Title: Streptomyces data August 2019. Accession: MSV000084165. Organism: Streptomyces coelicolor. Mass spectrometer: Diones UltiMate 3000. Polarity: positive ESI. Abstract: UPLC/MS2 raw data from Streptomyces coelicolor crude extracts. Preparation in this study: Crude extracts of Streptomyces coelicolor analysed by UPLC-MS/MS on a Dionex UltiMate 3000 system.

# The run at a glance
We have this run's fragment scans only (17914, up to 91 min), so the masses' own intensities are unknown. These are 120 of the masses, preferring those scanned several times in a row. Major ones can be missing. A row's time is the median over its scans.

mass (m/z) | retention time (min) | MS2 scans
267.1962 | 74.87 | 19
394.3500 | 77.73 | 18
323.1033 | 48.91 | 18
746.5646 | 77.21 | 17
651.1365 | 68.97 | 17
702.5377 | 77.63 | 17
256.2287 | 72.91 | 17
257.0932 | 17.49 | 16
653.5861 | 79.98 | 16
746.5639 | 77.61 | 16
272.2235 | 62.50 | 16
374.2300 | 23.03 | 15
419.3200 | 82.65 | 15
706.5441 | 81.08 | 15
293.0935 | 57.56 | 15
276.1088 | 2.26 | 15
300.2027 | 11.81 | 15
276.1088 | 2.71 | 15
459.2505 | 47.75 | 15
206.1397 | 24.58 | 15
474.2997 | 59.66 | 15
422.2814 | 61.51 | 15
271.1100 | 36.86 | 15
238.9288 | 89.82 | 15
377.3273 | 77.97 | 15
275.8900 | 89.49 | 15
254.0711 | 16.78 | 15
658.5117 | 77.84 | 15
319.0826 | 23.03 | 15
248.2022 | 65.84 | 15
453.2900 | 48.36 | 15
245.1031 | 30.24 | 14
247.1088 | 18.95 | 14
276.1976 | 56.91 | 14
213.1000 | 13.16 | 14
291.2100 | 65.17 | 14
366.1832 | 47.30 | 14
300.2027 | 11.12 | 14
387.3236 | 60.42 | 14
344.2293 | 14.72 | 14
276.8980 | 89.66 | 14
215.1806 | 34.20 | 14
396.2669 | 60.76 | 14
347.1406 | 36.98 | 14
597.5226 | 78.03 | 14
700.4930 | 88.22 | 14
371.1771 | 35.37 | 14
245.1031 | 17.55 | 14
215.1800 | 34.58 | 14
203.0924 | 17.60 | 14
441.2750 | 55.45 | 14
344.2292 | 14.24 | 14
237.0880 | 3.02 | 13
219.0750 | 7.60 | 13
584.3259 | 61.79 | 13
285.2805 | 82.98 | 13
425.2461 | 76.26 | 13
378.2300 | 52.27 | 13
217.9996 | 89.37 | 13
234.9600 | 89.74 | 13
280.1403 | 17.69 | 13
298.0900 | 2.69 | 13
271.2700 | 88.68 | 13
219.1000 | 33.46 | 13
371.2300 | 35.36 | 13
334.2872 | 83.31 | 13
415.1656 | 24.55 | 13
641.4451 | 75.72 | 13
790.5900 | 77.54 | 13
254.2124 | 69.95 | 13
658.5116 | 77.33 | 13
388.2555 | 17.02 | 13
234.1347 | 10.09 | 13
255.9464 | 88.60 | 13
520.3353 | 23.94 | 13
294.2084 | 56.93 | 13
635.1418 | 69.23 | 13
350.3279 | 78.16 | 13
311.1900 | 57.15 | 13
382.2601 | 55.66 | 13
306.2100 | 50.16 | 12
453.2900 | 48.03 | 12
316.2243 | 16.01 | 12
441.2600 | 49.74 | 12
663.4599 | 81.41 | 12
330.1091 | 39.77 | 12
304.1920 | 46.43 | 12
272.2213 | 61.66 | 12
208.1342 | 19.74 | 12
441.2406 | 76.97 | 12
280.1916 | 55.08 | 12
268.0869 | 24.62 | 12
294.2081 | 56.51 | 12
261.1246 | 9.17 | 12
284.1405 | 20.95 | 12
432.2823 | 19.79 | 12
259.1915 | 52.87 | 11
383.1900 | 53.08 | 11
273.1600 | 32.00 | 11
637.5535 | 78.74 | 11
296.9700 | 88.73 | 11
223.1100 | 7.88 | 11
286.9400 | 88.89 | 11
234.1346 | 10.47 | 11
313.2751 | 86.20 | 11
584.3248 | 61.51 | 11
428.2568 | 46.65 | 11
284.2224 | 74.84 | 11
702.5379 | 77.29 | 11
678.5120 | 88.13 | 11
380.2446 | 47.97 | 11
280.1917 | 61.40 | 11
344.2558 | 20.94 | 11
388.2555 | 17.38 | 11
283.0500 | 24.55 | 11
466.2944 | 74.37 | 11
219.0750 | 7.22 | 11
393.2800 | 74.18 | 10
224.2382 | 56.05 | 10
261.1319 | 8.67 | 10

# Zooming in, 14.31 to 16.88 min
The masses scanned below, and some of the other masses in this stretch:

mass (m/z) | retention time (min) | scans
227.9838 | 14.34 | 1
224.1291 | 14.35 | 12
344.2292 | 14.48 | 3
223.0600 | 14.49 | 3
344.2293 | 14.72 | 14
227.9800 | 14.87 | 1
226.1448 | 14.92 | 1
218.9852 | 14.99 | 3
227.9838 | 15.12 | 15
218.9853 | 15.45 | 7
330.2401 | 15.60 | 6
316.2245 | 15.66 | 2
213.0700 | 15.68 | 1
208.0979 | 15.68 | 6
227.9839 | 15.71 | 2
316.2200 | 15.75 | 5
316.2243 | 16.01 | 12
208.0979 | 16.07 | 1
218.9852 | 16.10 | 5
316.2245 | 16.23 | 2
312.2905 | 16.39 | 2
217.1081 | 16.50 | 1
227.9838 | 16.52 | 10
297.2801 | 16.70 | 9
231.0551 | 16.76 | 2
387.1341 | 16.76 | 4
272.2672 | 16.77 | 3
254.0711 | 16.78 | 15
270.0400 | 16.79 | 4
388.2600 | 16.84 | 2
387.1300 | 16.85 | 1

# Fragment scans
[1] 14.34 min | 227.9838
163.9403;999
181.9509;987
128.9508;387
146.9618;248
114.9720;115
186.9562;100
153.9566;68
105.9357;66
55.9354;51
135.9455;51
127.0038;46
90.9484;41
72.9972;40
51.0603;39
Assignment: Likely inorganic or metal-containing ion.

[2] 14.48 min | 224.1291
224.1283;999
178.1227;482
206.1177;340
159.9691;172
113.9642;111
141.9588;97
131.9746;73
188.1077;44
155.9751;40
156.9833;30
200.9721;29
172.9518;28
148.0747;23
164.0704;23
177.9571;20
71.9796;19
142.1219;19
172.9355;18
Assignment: Best ion formula, uncertain: C12H18NO3+. This scan alone may not settle the call.

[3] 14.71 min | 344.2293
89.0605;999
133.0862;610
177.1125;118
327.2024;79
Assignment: [M+NH4]+ of C14H30O8: heptaethylene glycol, OCCOCCOCCOCCOCCOCCOCCO. Class: Organooxygen compounds.
Candidates for C14H30O8 [M+NH4]+, with the chance of each: heptaethylene glycol, OCCOCCOCCOCCOCCOCCOCCO 96%; something else 4%
Peak formulas, by exact mass: 89.0605 C4H9O2+ from *CCOCCO; 133.0862 C6H13O3+ from *CCOCCOCCO; 177.1125 C8H17O4+ from *CCOCCOCCOCCO; 327.2024 C14H31O8+ (loss of NH3)

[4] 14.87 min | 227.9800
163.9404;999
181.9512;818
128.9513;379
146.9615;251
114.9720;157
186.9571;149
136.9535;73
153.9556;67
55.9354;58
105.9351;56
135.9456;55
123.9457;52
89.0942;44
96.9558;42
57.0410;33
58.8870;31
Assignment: Likely inorganic or metal-containing ion.

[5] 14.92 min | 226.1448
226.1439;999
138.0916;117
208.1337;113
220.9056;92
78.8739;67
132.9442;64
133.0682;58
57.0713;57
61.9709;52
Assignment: Ion formula C12H20NO3+; adduct and structure open.

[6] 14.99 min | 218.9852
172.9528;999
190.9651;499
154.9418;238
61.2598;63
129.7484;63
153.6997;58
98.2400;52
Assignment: Likely inorganic or metal-containing ion.

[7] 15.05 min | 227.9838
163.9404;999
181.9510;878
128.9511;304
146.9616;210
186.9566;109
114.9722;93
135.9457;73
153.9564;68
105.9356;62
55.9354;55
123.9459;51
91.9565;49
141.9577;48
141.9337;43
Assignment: Likely inorganic or metal-containing ion.

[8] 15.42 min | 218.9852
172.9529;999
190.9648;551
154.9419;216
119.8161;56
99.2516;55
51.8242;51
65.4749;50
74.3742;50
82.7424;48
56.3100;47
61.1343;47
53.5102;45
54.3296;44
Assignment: Likely inorganic or metal-containing ion.

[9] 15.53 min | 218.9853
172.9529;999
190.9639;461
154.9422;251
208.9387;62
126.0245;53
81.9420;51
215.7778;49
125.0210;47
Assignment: Likely inorganic or metal-containing ion.

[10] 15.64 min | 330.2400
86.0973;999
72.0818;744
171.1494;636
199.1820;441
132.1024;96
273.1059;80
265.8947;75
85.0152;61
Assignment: C16H32N3O4+; most likely C16H31N3O4 as [M+H]+. No structure assigned.
Peak formulas, by exact mass: 72.0818 C4H10N+; 86.0973 C5H12N+; 132.1024 C6H14NO2+ (loss of C10H18N2O2); 171.1494 C9H19N2O+ (loss of C7H13NO3); 199.1820 C11H23N2O+ (loss of C5H9NO3)

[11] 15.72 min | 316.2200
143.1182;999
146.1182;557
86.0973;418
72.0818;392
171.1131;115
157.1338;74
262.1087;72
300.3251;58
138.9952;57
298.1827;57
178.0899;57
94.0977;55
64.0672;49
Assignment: Small ions: 146.1182 C7H16NO2+, 86.0973 C5H12N+. No confident formula. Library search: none.

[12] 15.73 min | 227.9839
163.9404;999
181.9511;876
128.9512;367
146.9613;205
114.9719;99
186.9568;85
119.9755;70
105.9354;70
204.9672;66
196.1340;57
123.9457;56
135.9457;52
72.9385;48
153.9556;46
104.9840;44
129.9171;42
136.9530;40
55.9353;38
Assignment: Likely inorganic or metal-containing ion.

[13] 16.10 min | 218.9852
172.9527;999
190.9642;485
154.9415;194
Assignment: Likely inorganic or metal-containing ion.

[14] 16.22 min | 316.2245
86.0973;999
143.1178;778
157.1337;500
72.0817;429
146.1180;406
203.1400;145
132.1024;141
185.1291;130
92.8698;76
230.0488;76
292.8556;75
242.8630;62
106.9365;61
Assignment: C15H30N3O4+; most likely C15H29N3O4 as [M+H]+. No structure assigned.
Peak formulas, by exact mass: 72.0817 C4H10N+; 86.0973 C5H12N+; 132.1024 C6H14NO2+ (loss of C9H16N2O2); 143.1178 C7H15N2O+ (loss of C8H15NO3); 146.1180 C7H16NO2+ (loss of C8H14N2O2); 157.1337 C8H17N2O+ (loss of C7H13NO3); 185.1291 C9H17N2O2+ (loss of C6H13NO2); 203.1400 C9H19N2O3+ (loss of C6H11NO)

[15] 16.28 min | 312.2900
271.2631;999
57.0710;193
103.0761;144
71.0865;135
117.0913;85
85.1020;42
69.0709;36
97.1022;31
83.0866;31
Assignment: Best ion formula, uncertain: C19H38NO2+.

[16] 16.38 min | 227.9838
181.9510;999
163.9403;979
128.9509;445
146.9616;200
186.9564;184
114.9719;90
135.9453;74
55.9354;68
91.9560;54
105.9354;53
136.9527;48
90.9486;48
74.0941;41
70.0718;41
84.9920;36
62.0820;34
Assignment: Likely inorganic or metal-containing ion.

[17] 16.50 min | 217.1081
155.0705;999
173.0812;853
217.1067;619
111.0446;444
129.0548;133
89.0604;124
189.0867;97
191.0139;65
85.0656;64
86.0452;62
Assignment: Small ions: 111.0446 C6H7O2+, 89.0604 C4H9O2+, 85.0656 C5H9O+. No confident formula. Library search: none.

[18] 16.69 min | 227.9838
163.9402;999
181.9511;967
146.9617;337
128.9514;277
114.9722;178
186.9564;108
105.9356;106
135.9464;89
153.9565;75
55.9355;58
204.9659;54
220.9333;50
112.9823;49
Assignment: Likely inorganic or metal-containing ion.

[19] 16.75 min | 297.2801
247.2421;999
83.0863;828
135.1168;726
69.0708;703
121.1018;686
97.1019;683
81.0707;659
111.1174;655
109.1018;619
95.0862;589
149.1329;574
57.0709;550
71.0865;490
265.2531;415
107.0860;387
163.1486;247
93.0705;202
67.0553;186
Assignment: Ion formula C19H37O2+; adduct and structure open. Class: Fatty Acyls.
Peak formulas, by exact mass: 57.0709 C4H9+; 67.0553 C5H7+; 69.0708 C5H9+; 71.0865 C5H11+; 81.0707 C6H9+; 83.0863 C6H11+; 93.0705 C7H9+; 95.0862 C7H11+; 97.1019 C7H13+; 107.0860 C8H11+; 109.1018 C8H13+ (loss of C11H24O2); 111.1174 C8H15+ (loss of C11H22O2); 121.1018 C9H13+; 135.1168 C10H15+; 149.1329 C11H17+; 163.1486 C12H19+; 265.2531 C18H33O+ (loss of CH4O)

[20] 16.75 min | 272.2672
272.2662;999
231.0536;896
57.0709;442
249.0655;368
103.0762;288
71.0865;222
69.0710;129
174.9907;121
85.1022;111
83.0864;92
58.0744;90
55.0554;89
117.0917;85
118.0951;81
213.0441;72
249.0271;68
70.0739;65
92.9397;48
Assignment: Small ions: 71.0865 C5H11+. No confident formula. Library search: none.

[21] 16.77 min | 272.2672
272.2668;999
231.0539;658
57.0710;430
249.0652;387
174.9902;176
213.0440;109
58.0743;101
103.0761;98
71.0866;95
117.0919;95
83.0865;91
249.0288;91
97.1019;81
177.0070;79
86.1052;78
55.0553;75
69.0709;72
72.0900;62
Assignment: Best ion formula, uncertain: C17H35O2+. What was isolated is the M+1 isotope of that ion.

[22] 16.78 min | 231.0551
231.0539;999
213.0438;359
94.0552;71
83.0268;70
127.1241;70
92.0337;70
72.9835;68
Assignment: Neutral losses: H2O to 213.0438. No confident formula. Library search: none.

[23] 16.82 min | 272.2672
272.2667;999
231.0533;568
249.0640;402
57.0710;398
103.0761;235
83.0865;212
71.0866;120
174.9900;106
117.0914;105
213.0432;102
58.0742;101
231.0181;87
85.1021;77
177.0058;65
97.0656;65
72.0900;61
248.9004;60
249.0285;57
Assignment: No confident formula. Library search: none.

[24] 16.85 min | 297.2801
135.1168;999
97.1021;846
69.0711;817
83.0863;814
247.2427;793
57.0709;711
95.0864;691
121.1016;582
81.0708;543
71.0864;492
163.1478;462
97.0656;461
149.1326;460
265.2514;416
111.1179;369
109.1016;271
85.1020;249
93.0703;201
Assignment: Tentatively the lipid FA 18:1 methyl ester (C19H36O2, [M+H]+).
Peak formulas, by exact mass: 57.0709 C4H9+; 69.0711 C5H9+; 71.0864 C5H11+; 81.0708 C6H9+; 83.0863 C6H11+; 85.1020 C6H13+; 93.0703 C7H9+; 95.0864 C7H11+; 97.0656 C6H9O+; 97.1021 C7H13+; 109.1016 C8H13+ (loss of C11H24O2); 111.1179 C8H15+ (loss of C11H22O2); 121.1016 C9H13+; 135.1168 C10H15+; 149.1326 C11H17+; 247.2427 C18H31+

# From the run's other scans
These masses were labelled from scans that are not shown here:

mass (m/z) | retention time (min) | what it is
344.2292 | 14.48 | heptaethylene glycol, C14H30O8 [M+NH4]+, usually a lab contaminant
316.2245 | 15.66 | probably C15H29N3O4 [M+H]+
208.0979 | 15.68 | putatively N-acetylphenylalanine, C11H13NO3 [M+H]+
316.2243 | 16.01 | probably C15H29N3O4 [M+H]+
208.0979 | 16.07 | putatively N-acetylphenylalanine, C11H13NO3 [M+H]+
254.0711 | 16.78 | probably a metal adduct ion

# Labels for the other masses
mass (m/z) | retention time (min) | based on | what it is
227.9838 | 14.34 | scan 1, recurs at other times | probably an inorganic or metal-containing ion (perhaps background, or a peak's tail)
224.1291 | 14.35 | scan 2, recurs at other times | tentatively C12H18NO3+ (perhaps background, or a peak's tail)
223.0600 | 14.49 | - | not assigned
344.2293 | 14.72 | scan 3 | heptaethylene glycol, C14H30O8 [M+NH4]+, usually a lab contaminant
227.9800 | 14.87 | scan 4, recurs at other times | probably an inorganic or metal-containing ion (perhaps background, or a peak's tail)
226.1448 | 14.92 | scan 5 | probably C12H20NO3+
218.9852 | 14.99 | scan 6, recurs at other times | probably an inorganic or metal-containing ion (perhaps background, or a peak's tail)
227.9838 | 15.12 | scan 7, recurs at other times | probably an inorganic or metal-containing ion (perhaps background, or a peak's tail)
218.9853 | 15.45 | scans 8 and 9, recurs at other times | probably an inorganic or metal-containing ion (perhaps background, or a peak's tail)
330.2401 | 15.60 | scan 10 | probably C16H31N3O4 [M+H]+
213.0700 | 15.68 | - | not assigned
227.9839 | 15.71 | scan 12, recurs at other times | probably an inorganic or metal-containing ion (perhaps background, or a peak's tail)
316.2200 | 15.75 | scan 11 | not assigned
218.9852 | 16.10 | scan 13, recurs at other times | probably an inorganic or metal-containing ion (perhaps background, or a peak's tail)
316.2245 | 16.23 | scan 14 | probably C15H29N3O4 [M+H]+
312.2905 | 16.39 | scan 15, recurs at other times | tentatively C19H38NO2+ (perhaps background, or a peak's tail)
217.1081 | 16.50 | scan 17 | not assigned
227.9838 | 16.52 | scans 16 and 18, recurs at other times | probably an inorganic or metal-containing ion (perhaps background, or a peak's tail)
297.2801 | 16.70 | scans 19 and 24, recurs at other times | tentatively FA 18:1 methyl ester, C19H36O2 [M+H]+ (perhaps background, or a peak's tail)
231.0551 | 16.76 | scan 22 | not assigned
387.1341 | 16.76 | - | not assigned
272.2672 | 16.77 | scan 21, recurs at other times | perhaps an isotope peak of C17H35O2+ (perhaps background, or a peak's tail)
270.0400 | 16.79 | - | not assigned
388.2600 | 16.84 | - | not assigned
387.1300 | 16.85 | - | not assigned